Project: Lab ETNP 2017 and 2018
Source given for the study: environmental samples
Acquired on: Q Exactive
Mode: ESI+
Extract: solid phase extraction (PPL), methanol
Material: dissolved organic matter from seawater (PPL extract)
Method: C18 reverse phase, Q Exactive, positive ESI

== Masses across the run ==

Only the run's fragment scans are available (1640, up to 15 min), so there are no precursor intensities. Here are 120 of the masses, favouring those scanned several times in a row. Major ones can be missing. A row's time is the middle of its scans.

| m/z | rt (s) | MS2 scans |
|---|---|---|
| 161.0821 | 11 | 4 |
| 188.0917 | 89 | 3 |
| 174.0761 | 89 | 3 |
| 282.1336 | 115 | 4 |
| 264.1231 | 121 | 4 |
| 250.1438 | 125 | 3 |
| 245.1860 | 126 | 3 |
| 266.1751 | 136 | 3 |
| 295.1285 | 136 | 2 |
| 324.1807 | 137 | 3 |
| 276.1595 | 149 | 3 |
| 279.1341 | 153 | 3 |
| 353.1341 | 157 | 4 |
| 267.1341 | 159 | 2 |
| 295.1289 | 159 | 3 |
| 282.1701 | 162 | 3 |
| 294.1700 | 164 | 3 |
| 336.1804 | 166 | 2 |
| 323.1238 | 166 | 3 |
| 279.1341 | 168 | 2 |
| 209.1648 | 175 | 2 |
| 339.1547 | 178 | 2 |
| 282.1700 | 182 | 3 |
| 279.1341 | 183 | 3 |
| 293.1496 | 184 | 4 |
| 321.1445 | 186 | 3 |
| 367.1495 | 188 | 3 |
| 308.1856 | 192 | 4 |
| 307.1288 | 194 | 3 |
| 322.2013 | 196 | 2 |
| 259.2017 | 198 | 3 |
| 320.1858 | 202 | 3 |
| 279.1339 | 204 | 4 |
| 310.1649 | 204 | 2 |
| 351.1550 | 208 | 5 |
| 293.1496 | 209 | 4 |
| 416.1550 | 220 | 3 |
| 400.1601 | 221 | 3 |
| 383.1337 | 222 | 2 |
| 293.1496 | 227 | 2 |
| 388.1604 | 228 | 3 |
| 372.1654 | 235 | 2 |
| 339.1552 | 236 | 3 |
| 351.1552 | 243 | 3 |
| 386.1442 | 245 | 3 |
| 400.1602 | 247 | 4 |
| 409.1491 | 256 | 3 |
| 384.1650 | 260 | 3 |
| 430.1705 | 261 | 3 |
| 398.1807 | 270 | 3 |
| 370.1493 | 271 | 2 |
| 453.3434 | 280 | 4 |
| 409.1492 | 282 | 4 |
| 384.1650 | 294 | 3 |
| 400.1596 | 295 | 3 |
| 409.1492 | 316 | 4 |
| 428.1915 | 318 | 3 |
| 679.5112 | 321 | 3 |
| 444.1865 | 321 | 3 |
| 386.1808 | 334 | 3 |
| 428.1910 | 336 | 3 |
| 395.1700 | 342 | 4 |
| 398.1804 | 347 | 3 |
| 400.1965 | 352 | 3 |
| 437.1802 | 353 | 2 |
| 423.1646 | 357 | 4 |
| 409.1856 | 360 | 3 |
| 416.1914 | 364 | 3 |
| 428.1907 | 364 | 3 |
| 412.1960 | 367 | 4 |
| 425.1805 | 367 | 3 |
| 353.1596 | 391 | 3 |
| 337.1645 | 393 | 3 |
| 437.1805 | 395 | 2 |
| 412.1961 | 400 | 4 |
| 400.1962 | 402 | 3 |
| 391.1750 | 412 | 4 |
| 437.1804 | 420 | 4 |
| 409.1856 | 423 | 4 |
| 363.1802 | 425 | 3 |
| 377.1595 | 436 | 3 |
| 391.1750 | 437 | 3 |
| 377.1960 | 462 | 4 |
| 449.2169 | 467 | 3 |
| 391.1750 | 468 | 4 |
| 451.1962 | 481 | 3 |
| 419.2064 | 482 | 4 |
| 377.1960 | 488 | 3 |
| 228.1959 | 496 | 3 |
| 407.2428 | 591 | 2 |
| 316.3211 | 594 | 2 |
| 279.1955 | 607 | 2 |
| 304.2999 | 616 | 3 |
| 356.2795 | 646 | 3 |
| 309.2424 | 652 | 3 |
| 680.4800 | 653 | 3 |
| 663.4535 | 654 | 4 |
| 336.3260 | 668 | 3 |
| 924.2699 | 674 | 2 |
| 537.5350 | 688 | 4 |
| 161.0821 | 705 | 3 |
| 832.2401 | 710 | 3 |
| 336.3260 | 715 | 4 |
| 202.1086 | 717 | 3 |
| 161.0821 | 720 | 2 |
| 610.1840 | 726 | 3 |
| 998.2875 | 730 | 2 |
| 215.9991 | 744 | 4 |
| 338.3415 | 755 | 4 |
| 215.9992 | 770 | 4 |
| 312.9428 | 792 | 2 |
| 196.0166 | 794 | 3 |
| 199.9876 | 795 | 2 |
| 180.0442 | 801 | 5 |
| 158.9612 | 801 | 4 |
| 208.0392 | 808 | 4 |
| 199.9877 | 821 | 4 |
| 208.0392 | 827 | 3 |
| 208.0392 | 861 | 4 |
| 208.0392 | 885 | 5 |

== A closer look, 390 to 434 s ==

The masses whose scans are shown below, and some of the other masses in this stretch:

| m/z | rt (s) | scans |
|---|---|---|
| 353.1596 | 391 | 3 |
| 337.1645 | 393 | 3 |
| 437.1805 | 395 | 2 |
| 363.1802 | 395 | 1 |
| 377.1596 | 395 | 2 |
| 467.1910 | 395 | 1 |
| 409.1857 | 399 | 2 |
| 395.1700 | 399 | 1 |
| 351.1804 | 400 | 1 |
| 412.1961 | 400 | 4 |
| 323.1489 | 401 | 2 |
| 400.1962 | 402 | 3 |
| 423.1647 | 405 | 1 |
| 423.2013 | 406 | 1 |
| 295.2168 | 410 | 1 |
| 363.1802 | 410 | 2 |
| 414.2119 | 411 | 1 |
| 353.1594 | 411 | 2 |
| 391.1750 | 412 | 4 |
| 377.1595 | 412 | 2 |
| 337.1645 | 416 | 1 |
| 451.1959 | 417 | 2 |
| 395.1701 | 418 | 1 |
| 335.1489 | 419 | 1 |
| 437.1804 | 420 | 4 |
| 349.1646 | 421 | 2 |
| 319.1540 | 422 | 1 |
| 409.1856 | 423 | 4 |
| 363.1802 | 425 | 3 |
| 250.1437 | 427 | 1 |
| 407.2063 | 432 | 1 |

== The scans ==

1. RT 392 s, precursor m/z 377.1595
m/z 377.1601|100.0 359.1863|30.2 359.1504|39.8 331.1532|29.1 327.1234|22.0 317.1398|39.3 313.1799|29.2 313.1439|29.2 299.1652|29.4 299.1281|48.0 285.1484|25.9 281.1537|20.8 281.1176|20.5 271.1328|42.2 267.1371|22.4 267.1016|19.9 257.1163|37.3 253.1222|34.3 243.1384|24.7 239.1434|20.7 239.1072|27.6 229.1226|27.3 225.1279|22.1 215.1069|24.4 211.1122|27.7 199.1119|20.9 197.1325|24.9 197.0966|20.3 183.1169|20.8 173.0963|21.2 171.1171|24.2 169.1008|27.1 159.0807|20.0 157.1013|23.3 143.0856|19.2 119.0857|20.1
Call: The ion is C20H25O7+. Confidence 1.00.
Fragment ions: m/z 377.1601 C20H25O7+ (precursor); m/z 331.1532 C19H23O5+ (CH2O2 lost); m/z 327.1234 C19H19O5+; m/z 313.1439 C19H21O4+ (CH2O2 + H2O lost); m/z 299.1652 C19H23O3+ (CH2O4 lost); m/z 299.1281 C18H19O4+ (C2H6O3 lost); m/z 285.1484 C18H21O3+ (C2H4O4 lost); m/z 281.1537 C19H21O2+ (CH4O5 lost); m/z 281.1176 C18H17O3+; m/z 271.1328 C17H19O3+; m/z 267.1371 C18H19O2+; m/z 267.1016 C17H15O3+; m/z 253.1222 C17H17O2+; m/z 243.1384 C16H19O2+; m/z 239.1434 C17H19O+; m/z 239.1072 C16H15O2+; m/z 229.1226 C15H17O2+; m/z 225.1279 C16H17O+; m/z 215.1069 C14H15O2+; m/z 211.1122 C15H15O+; m/z 199.1119 C14H15O+; m/z 197.1325 C15H17+; m/z 197.0966 C14H13O+; m/z 183.1169 C14H15+; m/z 173.0963 C12H13O+; m/z 171.1171 C13H15+; m/z 169.1008 C13H13+; m/z 159.0807 C11H11O+; m/z 157.1013 C12H13+; m/z 143.0856 C11H11+; m/z 119.0857 C9H11+

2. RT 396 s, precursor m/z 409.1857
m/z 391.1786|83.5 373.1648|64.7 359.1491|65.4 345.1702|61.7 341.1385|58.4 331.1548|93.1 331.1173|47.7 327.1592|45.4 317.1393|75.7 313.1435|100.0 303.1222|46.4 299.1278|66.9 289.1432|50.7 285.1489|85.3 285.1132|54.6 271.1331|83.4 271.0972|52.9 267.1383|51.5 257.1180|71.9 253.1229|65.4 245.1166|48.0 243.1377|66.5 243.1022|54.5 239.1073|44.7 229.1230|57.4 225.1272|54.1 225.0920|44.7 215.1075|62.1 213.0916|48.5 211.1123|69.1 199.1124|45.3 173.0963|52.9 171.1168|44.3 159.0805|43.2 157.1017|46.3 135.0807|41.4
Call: C21H29O8+; most likely C21H28O8 as [M+H]+. No structure assigned. Confidence 0.93.
Fragment ions: m/z 373.1648 C21H25O6+ (2 H2O lost); m/z 359.1491 C20H23O6+; m/z 345.1702 C20H25O5+ (CH2O2 + H2O lost); m/z 341.1385 C20H21O5+; m/z 331.1548 C19H23O5+ (C2H6O3 lost); m/z 331.1173 C18H19O6+; m/z 327.1592 C20H23O4+; m/z 317.1393 C18H21O5+ (C3H8O3 lost); m/z 313.1435 C19H21O4+; m/z 303.1222 C17H19O5+; m/z 299.1278 C18H19O4+; m/z 289.1432 C17H21O4+; m/z 285.1489 C18H21O3+; m/z 271.1331 C17H19O3+; m/z 267.1383 C18H19O2+; m/z 257.1180 C16H17O3+; m/z 245.1166 C15H17O3+; m/z 243.1377 C16H19O2+; m/z 243.1022 C15H15O3+; m/z 229.1230 C15H17O2+; m/z 225.1272 C16H17O+; m/z 215.1075 C14H15O2+; m/z 213.0916 C14H13O2+; m/z 211.1123 C15H15O+; m/z 199.1124 C14H15O+; m/z 173.0963 C12H13O+; m/z 171.1168 C13H15+; m/z 159.0805 C11H11O+; m/z 157.1017 C12H13+; m/z 135.0807 C9H11O+

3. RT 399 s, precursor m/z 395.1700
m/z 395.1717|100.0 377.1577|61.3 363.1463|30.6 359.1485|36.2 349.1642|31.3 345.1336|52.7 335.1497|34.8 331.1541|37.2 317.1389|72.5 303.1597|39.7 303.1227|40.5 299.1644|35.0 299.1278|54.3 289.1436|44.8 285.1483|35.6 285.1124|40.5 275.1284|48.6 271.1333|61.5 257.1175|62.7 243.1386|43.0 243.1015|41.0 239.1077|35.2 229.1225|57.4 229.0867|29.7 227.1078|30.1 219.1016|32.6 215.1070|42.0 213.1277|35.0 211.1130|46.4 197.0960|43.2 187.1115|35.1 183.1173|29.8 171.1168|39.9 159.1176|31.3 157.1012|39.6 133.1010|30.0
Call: The ion is C20H27O8+. Confidence 1.00.
Fragment ions: m/z 395.1717 C20H27O8+ (precursor); m/z 359.1485 C20H23O6+ (2 H2O lost); m/z 349.1642 C19H25O6+ (CH2O2 lost); m/z 345.1336 C19H21O6+; m/z 335.1497 C18H23O6+ (C2H4O2 lost); m/z 331.1541 C19H23O5+ (CH2O2 + H2O lost); m/z 317.1389 C18H21O5+ (C2H6O3 lost); m/z 303.1597 C18H23O4+ (C2H4O4 lost); m/z 303.1227 C17H19O5+ (C3H8O3 lost); m/z 299.1644 C19H23O3+ (CH4O5 lost); m/z 299.1278 C18H19O4+; m/z 289.1436 C17H21O4+; m/z 285.1483 C18H21O3+; m/z 285.1124 C17H17O4+; m/z 275.1284 C16H19O4+; m/z 271.1333 C17H19O3+; m/z 257.1175 C16H17O3+; m/z 243.1386 C16H19O2+; m/z 243.1015 C15H15O3+; m/z 229.1225 C15H17O2+; m/z 229.0867 C14H13O3+; m/z 219.1016 C13H15O3+; m/z 215.1070 C14H15O2+; m/z 213.1277 C15H17O+; m/z 197.0960 C14H13O+; m/z 187.1115 C13H15O+; m/z 183.1173 C14H15+; m/z 171.1168 C13H15+; m/z 159.1176 C12H15+; m/z 157.1012 C12H13+; m/z 133.1010 C10H13+

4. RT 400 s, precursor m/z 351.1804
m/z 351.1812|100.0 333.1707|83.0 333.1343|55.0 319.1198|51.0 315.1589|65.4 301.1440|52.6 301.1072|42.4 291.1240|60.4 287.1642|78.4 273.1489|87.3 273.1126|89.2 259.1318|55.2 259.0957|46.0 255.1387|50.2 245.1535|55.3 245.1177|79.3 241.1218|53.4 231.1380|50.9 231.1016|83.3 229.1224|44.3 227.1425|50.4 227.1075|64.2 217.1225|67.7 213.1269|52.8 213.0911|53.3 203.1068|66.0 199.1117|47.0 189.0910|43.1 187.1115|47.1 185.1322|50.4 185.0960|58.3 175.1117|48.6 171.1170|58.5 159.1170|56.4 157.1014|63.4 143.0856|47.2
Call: C19H27O6+; most likely C19H26O6 as [M+H]+. No structure assigned. Confidence 0.85.
Fragment ions: m/z 351.1812 C19H27O6+ (precursor); m/z 333.1707 C19H25O5+ (H2O lost); m/z 315.1589 C19H23O4+ (2 H2O lost); m/z 301.1440 C18H21O4+; m/z 287.1642 C18H23O3+ (CH2O2 + H2O lost); m/z 273.1489 C17H21O3+ (C2H6O3 lost); m/z 273.1126 C16H17O4+; m/z 255.1387 C17H19O2+; m/z 245.1535 C16H21O2+; m/z 245.1177 C15H17O3+; m/z 241.1218 C16H17O2+; m/z 231.1380 C15H19O2+; m/z 231.1016 C14H15O3+; m/z 229.1224 C15H17O2+; m/z 227.1425 C16H19O+; m/z 217.1225 C14H17O2+; m/z 213.1269 C15H17O+; m/z 203.1068 C13H15O2+; m/z 199.1117 C14H15O+; m/z 189.0910 C12H13O2+; m/z 187.1115 C13H15O+; m/z 185.1322 C14H17+; m/z 185.0960 C13H13O+; m/z 175.1117 C12H15O+; m/z 171.1170 C13H15+; m/z 159.1170 C12H15+; m/z 157.1014 C12H13+; m/z 143.0856 C11H11+

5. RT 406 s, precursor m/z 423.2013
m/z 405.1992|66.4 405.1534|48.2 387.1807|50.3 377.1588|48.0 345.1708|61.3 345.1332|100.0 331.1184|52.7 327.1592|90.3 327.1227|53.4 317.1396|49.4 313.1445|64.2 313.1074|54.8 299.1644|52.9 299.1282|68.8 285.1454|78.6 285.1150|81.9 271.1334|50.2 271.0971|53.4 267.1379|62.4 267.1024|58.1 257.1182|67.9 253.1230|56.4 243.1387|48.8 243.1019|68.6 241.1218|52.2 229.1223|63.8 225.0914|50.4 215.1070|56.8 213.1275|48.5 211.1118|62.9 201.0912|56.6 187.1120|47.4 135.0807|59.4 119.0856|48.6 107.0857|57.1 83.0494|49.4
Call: C22H31O8+; most likely C22H30O8 as [M+H]+. No structure assigned. Confidence 0.85.
Fragment ions: m/z 387.1807 C22H27O6+ (2 H2O lost); m/z 377.1588 C20H25O7+ (C2H6O lost); m/z 345.1708 C20H25O5+ (C2H6O3 lost); m/z 345.1332 C19H21O6+; m/z 327.1592 C20H23O4+; m/z 327.1227 C19H19O5+; m/z 313.1445 C19H21O4+; m/z 299.1644 C19H23O3+; m/z 271.1334 C17H19O3+; m/z 257.1182 C16H17O3+; m/z 243.1387 C16H19O2+; m/z 243.1019 C15H15O3+; m/z 241.1218 C16H17O2+; m/z 229.1223 C15H17O2+; m/z 225.0914 C15H13O2+; m/z 215.1070 C14H15O2+; m/z 213.1275 C15H17O+; m/z 211.1118 C15H15O+; m/z 201.0912 C13H13O2+; m/z 187.1120 C13H15O+; m/z 135.0807 C9H11O+; m/z 119.0856 C9H11+; m/z 107.0857 C8H11+; m/z 83.0494 C5H7O+

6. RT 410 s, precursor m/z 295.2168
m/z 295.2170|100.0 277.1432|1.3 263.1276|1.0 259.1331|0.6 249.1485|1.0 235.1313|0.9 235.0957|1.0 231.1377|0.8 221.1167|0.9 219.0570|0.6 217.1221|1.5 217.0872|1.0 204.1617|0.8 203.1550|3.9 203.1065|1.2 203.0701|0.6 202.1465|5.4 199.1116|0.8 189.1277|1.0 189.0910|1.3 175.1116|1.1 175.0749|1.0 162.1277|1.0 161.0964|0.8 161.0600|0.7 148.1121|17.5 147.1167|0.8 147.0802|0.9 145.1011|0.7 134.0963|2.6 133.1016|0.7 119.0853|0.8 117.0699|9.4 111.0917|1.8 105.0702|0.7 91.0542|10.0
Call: The ion is C20H27N2+. Confidence 0.99.
Fragment ions: m/z 295.2170 C20H27N2+ (precursor); m/z 203.1550 C13H19N2+ (C7H8 lost); m/z 202.1465 C13H18N2+•; m/z 162.1277 C11H16N+; m/z 148.1121 C10H14N+; m/z 147.1167 C11H15+; m/z 145.1011 C11H13+; m/z 134.0963 C9H12N+; m/z 133.1016 C10H13+; m/z 119.0853 C9H11+; m/z 117.0699 C9H9+; m/z 111.0917 C6H11N2+; m/z 105.0702 C8H9+; m/z 91.0542 C7H7+

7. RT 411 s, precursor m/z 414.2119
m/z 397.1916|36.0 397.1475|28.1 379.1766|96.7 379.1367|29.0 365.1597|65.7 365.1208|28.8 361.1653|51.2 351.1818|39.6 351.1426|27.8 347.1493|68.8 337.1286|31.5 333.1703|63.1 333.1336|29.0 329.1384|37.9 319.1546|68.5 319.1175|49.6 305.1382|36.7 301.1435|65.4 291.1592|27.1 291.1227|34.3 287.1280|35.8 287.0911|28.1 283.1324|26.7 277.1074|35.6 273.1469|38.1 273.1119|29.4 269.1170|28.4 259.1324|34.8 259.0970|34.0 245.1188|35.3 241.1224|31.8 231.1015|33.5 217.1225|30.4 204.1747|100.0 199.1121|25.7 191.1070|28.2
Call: The ion is C20H32NO8+. Confidence 1.00.
Fragment ions: m/z 365.1597 C19H25O7+; m/z 361.1653 C20H25O6+ (2 H2O + NH3 lost); m/z 347.1493 C19H23O6+; m/z 337.1286 C17H21O7+; m/z 333.1703 C19H25O5+; m/z 333.1336 C18H21O6+; m/z 329.1384 C19H21O5+; m/z 319.1546 C18H23O5+; m/z 319.1175 C17H19O6+; m/z 305.1382 C17H21O5+; m/z 301.1435 C18H21O4+; m/z 291.1592 C17H23O4+; m/z 287.1280 C17H19O4+; m/z 283.1324 C18H19O3+; m/z 269.1170 C17H17O3+; m/z 217.1225 C14H17O2+; m/z 204.1747 C14H22N+; m/z 199.1121 C14H15O+; m/z 191.1070 C12H15O2+

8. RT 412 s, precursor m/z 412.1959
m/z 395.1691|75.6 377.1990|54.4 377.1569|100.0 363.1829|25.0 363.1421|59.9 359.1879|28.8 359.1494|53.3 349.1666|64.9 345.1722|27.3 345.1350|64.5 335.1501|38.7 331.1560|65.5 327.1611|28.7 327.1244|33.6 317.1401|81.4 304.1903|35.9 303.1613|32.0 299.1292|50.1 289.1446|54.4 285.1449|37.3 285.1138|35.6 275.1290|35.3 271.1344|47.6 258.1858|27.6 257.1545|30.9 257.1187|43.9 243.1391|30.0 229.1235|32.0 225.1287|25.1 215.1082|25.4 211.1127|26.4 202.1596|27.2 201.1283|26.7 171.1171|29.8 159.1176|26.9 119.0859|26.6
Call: Best ion formula, uncertain: C20H30NO8+. Another ion of the same compound would help confirm this.

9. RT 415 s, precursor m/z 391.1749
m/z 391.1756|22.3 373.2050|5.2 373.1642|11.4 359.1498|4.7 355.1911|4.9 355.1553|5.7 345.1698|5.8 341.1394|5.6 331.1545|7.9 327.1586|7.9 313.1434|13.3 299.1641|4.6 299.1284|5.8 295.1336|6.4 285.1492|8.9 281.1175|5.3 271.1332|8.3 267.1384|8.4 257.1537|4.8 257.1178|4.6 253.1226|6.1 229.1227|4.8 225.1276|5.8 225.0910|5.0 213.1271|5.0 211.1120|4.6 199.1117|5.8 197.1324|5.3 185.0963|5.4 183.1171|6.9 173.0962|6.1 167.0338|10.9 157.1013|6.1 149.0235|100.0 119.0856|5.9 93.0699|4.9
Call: The ion is C21H27O7+. Confidence 1.00.
Fragment ions: m/z 391.1756 C21H27O7+ (precursor); m/z 373.1642 C21H25O6+ (H2O lost); m/z 359.1498 C20H23O6+ (CH4O lost); m/z 345.1698 C20H25O5+ (CH2O2 lost); m/z 341.1394 C20H21O5+; m/z 331.1545 C19H23O5+ (C2H4O2 lost); m/z 327.1586 C20H23O4+ (CH2O2 + H2O lost); m/z 313.1434 C19H21O4+ (C2H6O3 lost); m/z 299.1641 C19H23O3+ (C2H4O4 lost); m/z 299.1284 C18H19O4+ (C3H8O3 lost); m/z 295.1336 C19H19O3+; m/z 285.1492 C18H21O3+; m/z 281.1175 C18H17O3+; m/z 271.1332 C17H19O3+; m/z 267.1384 C18H19O2+; m/z 257.1537 C17H21O2+; m/z 257.1178 C16H17O3+; m/z 253.1226 C17H17O2+; m/z 229.1227 C15H17O2+; m/z 225.1276 C16H17O+; m/z 225.0910 C15H13O2+; m/z 213.1271 C15H17O+; m/z 211.1120 C15H15O+; m/z 199.1117 C14H15O+; m/z 197.1324 C15H17+; m/z 185.0963 C13H13O+; m/z 183.1171 C14H15+; m/z 173.0962 C12H13O+; m/z 167.0338 C8H7O4+; m/z 157.1013 C12H13+; m/z 149.0235 C8H5O3+; m/z 119.0856 C9H11+; m/z 93.0699 C7H9+

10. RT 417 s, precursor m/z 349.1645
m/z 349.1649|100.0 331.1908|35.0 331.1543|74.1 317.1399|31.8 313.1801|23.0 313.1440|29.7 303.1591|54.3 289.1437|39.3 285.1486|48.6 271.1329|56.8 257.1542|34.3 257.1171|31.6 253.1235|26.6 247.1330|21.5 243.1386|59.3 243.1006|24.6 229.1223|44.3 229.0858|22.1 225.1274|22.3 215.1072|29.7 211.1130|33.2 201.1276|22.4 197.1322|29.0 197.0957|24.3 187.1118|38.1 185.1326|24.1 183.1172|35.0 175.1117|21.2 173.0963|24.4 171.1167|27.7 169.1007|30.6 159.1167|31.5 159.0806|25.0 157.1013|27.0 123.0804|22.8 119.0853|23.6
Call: The ion is C19H25O6+. Confidence 1.00.
Fragment ions: m/z 349.1649 C19H25O6+ (precursor); m/z 331.1543 C19H23O5+ (H2O lost); m/z 313.1440 C19H21O4+ (2 H2O lost); m/z 303.1591 C18H23O4+ (CH2O2 lost); m/z 289.1437 C17H21O4+ (C2H4O2 lost); m/z 285.1486 C18H21O3+ (CH2O2 + H2O lost); m/z 271.1329 C17H19O3+ (C2H6O3 lost); m/z 257.1542 C17H21O2+ (C2H4O4 lost); m/z 257.1171 C16H17O3+ (C3H8O3 lost); m/z 247.1330 C15H19O3+; m/z 243.1386 C16H19O2+; m/z 229.1223 C15H17O2+; m/z 229.0858 C14H13O3+; m/z 225.1274 C16H17O+; m/z 215.1072 C14H15O2+; m/z 201.1276 C14H17O+; m/z 197.1322 C15H17+; m/z 197.0957 C14H13O+; m/z 187.1118 C13H15O+; m/z 185.1326 C14H17+; m/z 183.1172 C14H15+; m/z 175.1117 C12H15O+; m/z 173.0963 C12H13O+; m/z 171.1167 C13H15+; m/z 169.1007 C13H13+; m/z 159.1167 C12H15+; m/z 159.0806 C11H11O+; m/z 157.1013 C12H13+; m/z 123.0804 C8H11O+; m/z 119.0853 C9H11+

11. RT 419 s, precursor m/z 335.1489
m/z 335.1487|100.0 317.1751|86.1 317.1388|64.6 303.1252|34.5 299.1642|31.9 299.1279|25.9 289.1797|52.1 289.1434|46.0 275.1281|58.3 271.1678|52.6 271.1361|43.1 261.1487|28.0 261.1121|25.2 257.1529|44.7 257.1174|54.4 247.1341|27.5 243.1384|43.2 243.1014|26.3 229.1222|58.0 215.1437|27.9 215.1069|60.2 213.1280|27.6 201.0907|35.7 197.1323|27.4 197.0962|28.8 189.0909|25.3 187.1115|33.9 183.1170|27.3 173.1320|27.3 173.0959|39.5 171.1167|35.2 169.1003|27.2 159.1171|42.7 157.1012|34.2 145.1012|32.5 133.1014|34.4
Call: C18H23O6+; most likely C18H22O6 as [M+H]+. No structure assigned. Confidence 0.72.
Fragment ions: m/z 335.1487 C18H23O6+ (precursor); m/z 317.1388 C18H21O5+ (H2O lost); m/z 299.1279 C18H19O4+ (2 H2O lost); m/z 289.1434 C17H21O4+ (CH2O2 lost); m/z 275.1281 C16H19O4+ (C2H4O2 lost); m/z 261.1487 C16H21O3+ (C2H2O3 lost); m/z 261.1121 C15H17O4+ (C3H6O2 lost); m/z 257.1529 C17H21O2+ (CH2O4 lost); m/z 257.1174 C16H17O3+ (C2H6O3 lost); m/z 243.1384 C16H19O2+ (C2H4O4 lost); m/z 243.1014 C15H15O3+ (C3H8O3 lost); m/z 229.1222 C15H17O2+; m/z 215.1437 C15H19O+; m/z 215.1069 C14H15O2+; m/z 213.1280 C15H17O+; m/z 201.0907 C13H13O2+; m/z 197.1323 C15H17+; m/z 197.0962 C14H13O+; m/z 189.0909 C12H13O2+; m/z 187.1115 C13H15O+; m/z 183.1170 C14H15+; m/z 173.1320 C13H17+; m/z 173.0959 C12H13O+; m/z 171.1167 C13H15+; m/z 169.1003 C13H13+; m/z 159.1171 C12H15+; m/z 157.1012 C12H13+; m/z 145.1012 C11H13+; m/z 133.1014 C10H13+

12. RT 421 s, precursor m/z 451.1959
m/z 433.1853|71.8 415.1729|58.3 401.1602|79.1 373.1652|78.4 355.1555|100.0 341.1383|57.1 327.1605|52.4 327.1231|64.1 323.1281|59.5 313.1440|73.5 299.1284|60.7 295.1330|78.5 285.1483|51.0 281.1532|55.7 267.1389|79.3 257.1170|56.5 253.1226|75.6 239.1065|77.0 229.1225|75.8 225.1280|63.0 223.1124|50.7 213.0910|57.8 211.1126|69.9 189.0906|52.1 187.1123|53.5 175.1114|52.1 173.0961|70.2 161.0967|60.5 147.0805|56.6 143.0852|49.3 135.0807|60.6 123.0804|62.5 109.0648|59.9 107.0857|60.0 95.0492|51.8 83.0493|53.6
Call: C23H31O9+; most likely C23H30O9 as [M+H]+. No structure assigned. Confidence 0.85.
Fragment ions: m/z 433.1853 C23H29O8+ (H2O lost); m/z 401.1602 C22H25O7+; m/z 373.1652 C21H25O6+ (C2H6O3 lost); m/z 341.1383 C20H21O5+; m/z 323.1281 C20H19O4+; m/z 313.1440 C19H21O4+; m/z 299.1284 C18H19O4+; m/z 285.1483 C18H21O3+; m/z 281.1532 C19H21O2+; m/z 267.1389 C18H19O2+; m/z 257.1170 C16H17O3+; m/z 253.1226 C17H17O2+; m/z 239.1065 C16H15O2+; m/z 229.1225 C15H17O2+; m/z 225.1280 C16H17O+; m/z 223.1124 C16H15O+; m/z 213.0910 C14H13O2+; m/z 211.1126 C15H15O+; m/z 189.0906 C12H13O2+; m/z 187.1123 C13H15O+; m/z 175.1114 C12H15O+; m/z 173.0961 C12H13O+; m/z 161.0967 C11H13O+; m/z 147.0805 C10H11O+; m/z 143.0852 C11H11+; m/z 135.0807 C9H11O+; m/z 123.0804 C8H11O+; m/z 109.0648 C7H9O+; m/z 107.0857 C8H11+; m/z 95.0492 C6H7O+; m/z 83.0493 C5H7O+

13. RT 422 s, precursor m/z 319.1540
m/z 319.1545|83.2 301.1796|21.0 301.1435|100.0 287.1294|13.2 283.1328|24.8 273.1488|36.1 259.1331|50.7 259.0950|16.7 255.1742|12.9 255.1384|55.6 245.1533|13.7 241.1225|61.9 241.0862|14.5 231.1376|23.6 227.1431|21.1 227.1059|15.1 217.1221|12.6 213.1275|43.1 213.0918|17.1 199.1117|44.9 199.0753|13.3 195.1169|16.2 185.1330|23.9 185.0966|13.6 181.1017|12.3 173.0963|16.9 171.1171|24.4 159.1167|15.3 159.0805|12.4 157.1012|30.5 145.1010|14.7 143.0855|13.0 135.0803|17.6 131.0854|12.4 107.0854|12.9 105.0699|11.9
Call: The ion is C18H23O5+. Confidence 1.00.
Fragment ions: m/z 319.1545 C18H23O5+ (precursor); m/z 301.1435 C18H21O4+ (H2O lost); m/z 283.1328 C18H19O3+ (2 H2O lost); m/z 273.1488 C17H21O3+ (CH2O2 lost); m/z 259.1331 C16H19O3+ (C2H4O2 lost); m/z 255.1384 C17H19O2+ (CH2O2 + H2O lost); m/z 245.1533 C16H21O2+ (C2H2O3 lost); m/z 241.1225 C16H17O2+ (C2H6O3 lost); m/z 241.0862 C15H13O3+; m/z 231.1376 C15H19O2+ (C3H4O3 lost); m/z 227.1431 C16H19O+ (C2H4O4 lost); m/z 227.1059 C15H15O2+ (C3H8O3 lost); m/z 217.1221 C14H17O2+; m/z 213.1275 C15H17O+; m/z 213.0918 C14H13O2+; m/z 199.1117 C14H15O+; m/z 199.0753 C13H11O2+; m/z 195.1169 C15H15+; m/z 185.1330 C14H17+; m/z 185.0966 C13H13O+; m/z 181.1017 C14H13+; m/z 173.0963 C12H13O+; m/z 171.1171 C13H15+; m/z 159.1167 C12H15+; m/z 159.0805 C11H11O+; m/z 157.1012 C12H13+; m/z 145.1010 C11H13+; m/z 143.0855 C11H11+; m/z 135.0803 C9H11O+; m/z 131.0854 C10H11+; m/z 107.0854 C8H11+; m/z 105.0699 C8H9+

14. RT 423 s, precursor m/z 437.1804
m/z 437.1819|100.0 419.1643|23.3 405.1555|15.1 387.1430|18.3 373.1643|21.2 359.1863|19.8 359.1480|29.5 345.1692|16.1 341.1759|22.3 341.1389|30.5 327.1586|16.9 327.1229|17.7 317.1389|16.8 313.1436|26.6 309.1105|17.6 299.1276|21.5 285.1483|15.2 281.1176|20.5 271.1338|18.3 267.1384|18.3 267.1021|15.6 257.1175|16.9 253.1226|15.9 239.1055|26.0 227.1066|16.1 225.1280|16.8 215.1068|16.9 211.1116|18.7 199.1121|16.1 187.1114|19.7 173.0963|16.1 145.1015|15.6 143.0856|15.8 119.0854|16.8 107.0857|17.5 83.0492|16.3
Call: C22H29O9+; most likely C22H28O9 as [M+H]+. No structure assigned. Confidence 0.88.
Fragment ions: m/z 437.1819 C22H29O9+ (precursor); m/z 405.1555 C21H25O8+ (CH4O lost); m/z 387.1430 C21H23O7+; m/z 373.1643 C21H25O6+ (CH2O2 + H2O lost); m/z 359.1863 C21H27O5+ (CH2O4 lost); m/z 359.1480 C20H23O6+ (C2H6O3 lost); m/z 345.1692 C20H25O5+ (C2H4O4 lost); m/z 341.1389 C20H21O5+; m/z 327.1586 C20H23O4+; m/z 327.1229 C19H19O5+; m/z 317.1389 C18H21O5+; m/z 313.1436 C19H21O4+; m/z 299.1276 C18H19O4+; m/z 285.1483 C18H21O3+; m/z 271.1338 C17H19O3+; m/z 267.1384 C18H19O2+; m/z 257.1175 C16H17O3+; m/z 253.1226 C17H17O2+; m/z 227.1066 C15H15O2+; m/z 225.1280 C16H17O+; m/z 215.1068 C14H15O2+; m/z 211.1116 C15H15O+; m/z 199.1121 C14H15O+; m/z 187.1114 C13H15O+; m/z 173.0963 C12H13O+; m/z 145.1015 C11H13+; m/z 143.0856 C11H11+; m/z 119.0854 C9H11+; m/z 107.0857 C8H11+; m/z 83.0492 C5H7O+

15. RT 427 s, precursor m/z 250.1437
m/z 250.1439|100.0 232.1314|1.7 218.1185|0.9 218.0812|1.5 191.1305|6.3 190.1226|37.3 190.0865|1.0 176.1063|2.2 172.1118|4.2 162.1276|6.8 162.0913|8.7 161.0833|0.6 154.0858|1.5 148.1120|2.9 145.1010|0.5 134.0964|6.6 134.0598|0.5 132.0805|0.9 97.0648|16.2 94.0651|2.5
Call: The ion is C14H20NO3+. Confidence 1.00.
Fragment ions: m/z 250.1439 C14H20NO3+ (precursor); m/z 191.1305 C12H17NO+•; m/z 190.1226 C12H16NO+ (C2H4O2 lost); m/z 176.1063 C11H14NO+ (C3H6O2 lost); m/z 172.1118 C12H14N+ (C2H6O3 lost); m/z 162.1276 C11H16N+ (C3H4O3 lost); m/z 162.0913 C10H12NO+ (C4H8O2 lost); m/z 148.1120 C10H14N+; m/z 134.0964 C9H12N+; m/z 97.0648 C6H9O+; m/z 94.0651 C6H8N+

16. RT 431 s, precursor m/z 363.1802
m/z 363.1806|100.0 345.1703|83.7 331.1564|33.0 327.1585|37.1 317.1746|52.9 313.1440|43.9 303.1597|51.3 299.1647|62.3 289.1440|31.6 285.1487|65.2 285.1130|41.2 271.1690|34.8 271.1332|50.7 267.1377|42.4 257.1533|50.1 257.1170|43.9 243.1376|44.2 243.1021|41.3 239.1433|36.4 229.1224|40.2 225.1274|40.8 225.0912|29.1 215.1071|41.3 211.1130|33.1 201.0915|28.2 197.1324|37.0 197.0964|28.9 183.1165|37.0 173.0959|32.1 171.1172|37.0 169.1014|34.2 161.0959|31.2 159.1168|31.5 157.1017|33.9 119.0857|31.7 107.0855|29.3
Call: The ion is C20H27O6+. Confidence 1.00.
Fragment ions: m/z 363.1806 C20H27O6+ (precursor); m/z 345.1703 C20H25O5+ (H2O lost); m/z 327.1585 C20H23O4+ (2 H2O lost); m/z 317.1746 C19H25O4+ (CH2O2 lost); m/z 313.1440 C19H21O4+; m/z 303.1597 C18H23O4+ (C2H4O2 lost); m/z 299.1647 C19H23O3+ (CH2O2 + H2O lost); m/z 289.1440 C17H21O4+ (C3H6O2 lost); m/z 285.1487 C18H21O3+ (C2H6O3 lost); m/z 285.1130 C17H17O4+; m/z 271.1690 C18H23O2+ (C2H4O4 lost); m/z 271.1332 C17H19O3+ (C3H8O3 lost); m/z 267.1377 C18H19O2+; m/z 257.1533 C17H21O2+; m/z 257.1170 C16H17O3+; m/z 243.1376 C16H19O2+; m/z 243.1021 C15H15O3+; m/z 239.1433 C17H19O+; m/z 229.1224 C15H17O2+; m/z 225.1274 C16H17O+; m/z 215.1071 C14H15O2+; m/z 201.0915 C13H13O2+; m/z 197.1324 C15H17+; m/z 197.0964 C14H13O+; m/z 183.1165 C14H15+; m/z 173.0959 C12H13O+; m/z 171.1172 C13H15+; m/z 169.1014 C13H13+; m/z 161.0959 C11H13O+; m/z 159.1168 C12H15+; m/z 157.1017 C12H13+; m/z 119.0857 C9H11+; m/z 107.0855 C8H11+

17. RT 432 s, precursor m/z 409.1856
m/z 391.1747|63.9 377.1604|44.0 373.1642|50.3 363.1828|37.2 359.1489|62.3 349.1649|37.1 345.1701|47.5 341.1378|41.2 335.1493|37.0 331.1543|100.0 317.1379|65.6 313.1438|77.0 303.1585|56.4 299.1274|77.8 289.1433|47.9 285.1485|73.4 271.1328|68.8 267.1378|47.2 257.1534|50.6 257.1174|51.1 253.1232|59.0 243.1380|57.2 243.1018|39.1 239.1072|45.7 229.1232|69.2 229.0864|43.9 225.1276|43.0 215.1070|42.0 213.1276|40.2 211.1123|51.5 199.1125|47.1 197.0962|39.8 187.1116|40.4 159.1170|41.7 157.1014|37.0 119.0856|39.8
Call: C21H29O8+; most likely C21H28O8 as [M+H]+. No structure assigned. Confidence 0.96.
Fragment ions: m/z 391.1747 C21H27O7+ (H2O lost); m/z 377.1604 C20H25O7+ (CH4O lost); m/z 373.1642 C21H25O6+ (2 H2O lost); m/z 359.1489 C20H23O6+; m/z 349.1649 C19H25O6+ (C2H4O2 lost); m/z 345.1701 C20H25O5+ (CH2O2 + H2O lost); m/z 341.1378 C20H21O5+; m/z 335.1493 C18H23O6+ (C3H6O2 lost); m/z 331.1543 C19H23O5+ (C2H6O3 lost); m/z 317.1379 C18H21O5+ (C3H8O3 lost); m/z 313.1438 C19H21O4+; m/z 303.1585 C18H23O4+; m/z 299.1274 C18H19O4+; m/z 289.1433 C17H21O4+; m/z 285.1485 C18H21O3+; m/z 271.1328 C17H19O3+; m/z 267.1378 C18H19O2+; m/z 257.1534 C17H21O2+; m/z 257.1174 C16H17O3+; m/z 243.1380 C16H19O2+; m/z 243.1018 C15H15O3+; m/z 229.1232 C15H17O2+; m/z 229.0864 C14H13O3+; m/z 225.1276 C16H17O+; m/z 215.1070 C14H15O2+; m/z 213.1276 C15H17O+; m/z 211.1123 C15H15O+; m/z 199.1125 C14H15O+; m/z 197.0962 C14H13O+; m/z 187.1116 C13H15O+; m/z 159.1170 C12H15+; m/z 157.1014 C12H13+; m/z 119.0856 C9H11+

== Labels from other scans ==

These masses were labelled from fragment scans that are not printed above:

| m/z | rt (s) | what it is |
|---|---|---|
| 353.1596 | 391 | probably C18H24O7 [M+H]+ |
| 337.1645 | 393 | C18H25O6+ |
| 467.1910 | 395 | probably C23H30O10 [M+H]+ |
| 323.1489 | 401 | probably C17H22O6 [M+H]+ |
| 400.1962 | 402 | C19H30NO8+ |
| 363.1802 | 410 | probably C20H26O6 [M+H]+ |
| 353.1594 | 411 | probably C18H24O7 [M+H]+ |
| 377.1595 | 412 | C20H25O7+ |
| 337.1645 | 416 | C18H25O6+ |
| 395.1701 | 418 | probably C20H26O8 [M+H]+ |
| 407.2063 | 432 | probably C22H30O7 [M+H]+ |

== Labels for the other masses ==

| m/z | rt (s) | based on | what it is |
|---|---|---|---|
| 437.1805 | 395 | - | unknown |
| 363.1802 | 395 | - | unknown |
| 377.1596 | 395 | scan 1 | C20H25O7+ |
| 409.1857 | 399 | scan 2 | probably C21H28O8 [M+H]+ |
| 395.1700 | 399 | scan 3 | C20H27O8+ |
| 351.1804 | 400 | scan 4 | probably C19H26O6 [M+H]+ |
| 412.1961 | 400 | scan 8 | tentatively C20H30NO8+ |
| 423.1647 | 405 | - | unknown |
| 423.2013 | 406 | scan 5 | probably C22H30O8 [M+H]+ |
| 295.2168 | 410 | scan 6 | C20H27N2+ |
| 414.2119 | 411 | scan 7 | C20H32NO8+ |
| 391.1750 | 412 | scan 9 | C21H27O7+ |
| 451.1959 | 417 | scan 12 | probably C23H30O9 [M+H]+ |
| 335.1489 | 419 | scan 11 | probably C18H22O6 [M+H]+ |
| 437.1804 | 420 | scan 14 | probably C22H28O9 [M+H]+ |
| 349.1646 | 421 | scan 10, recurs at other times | C19H25O6+ (perhaps background, or a peak's tail) |
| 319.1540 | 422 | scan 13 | C18H23O5+ |
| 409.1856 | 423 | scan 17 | probably C21H28O8 [M+H]+ |
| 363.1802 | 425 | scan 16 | C20H27O6+ |
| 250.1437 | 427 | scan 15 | C14H20NO3+ |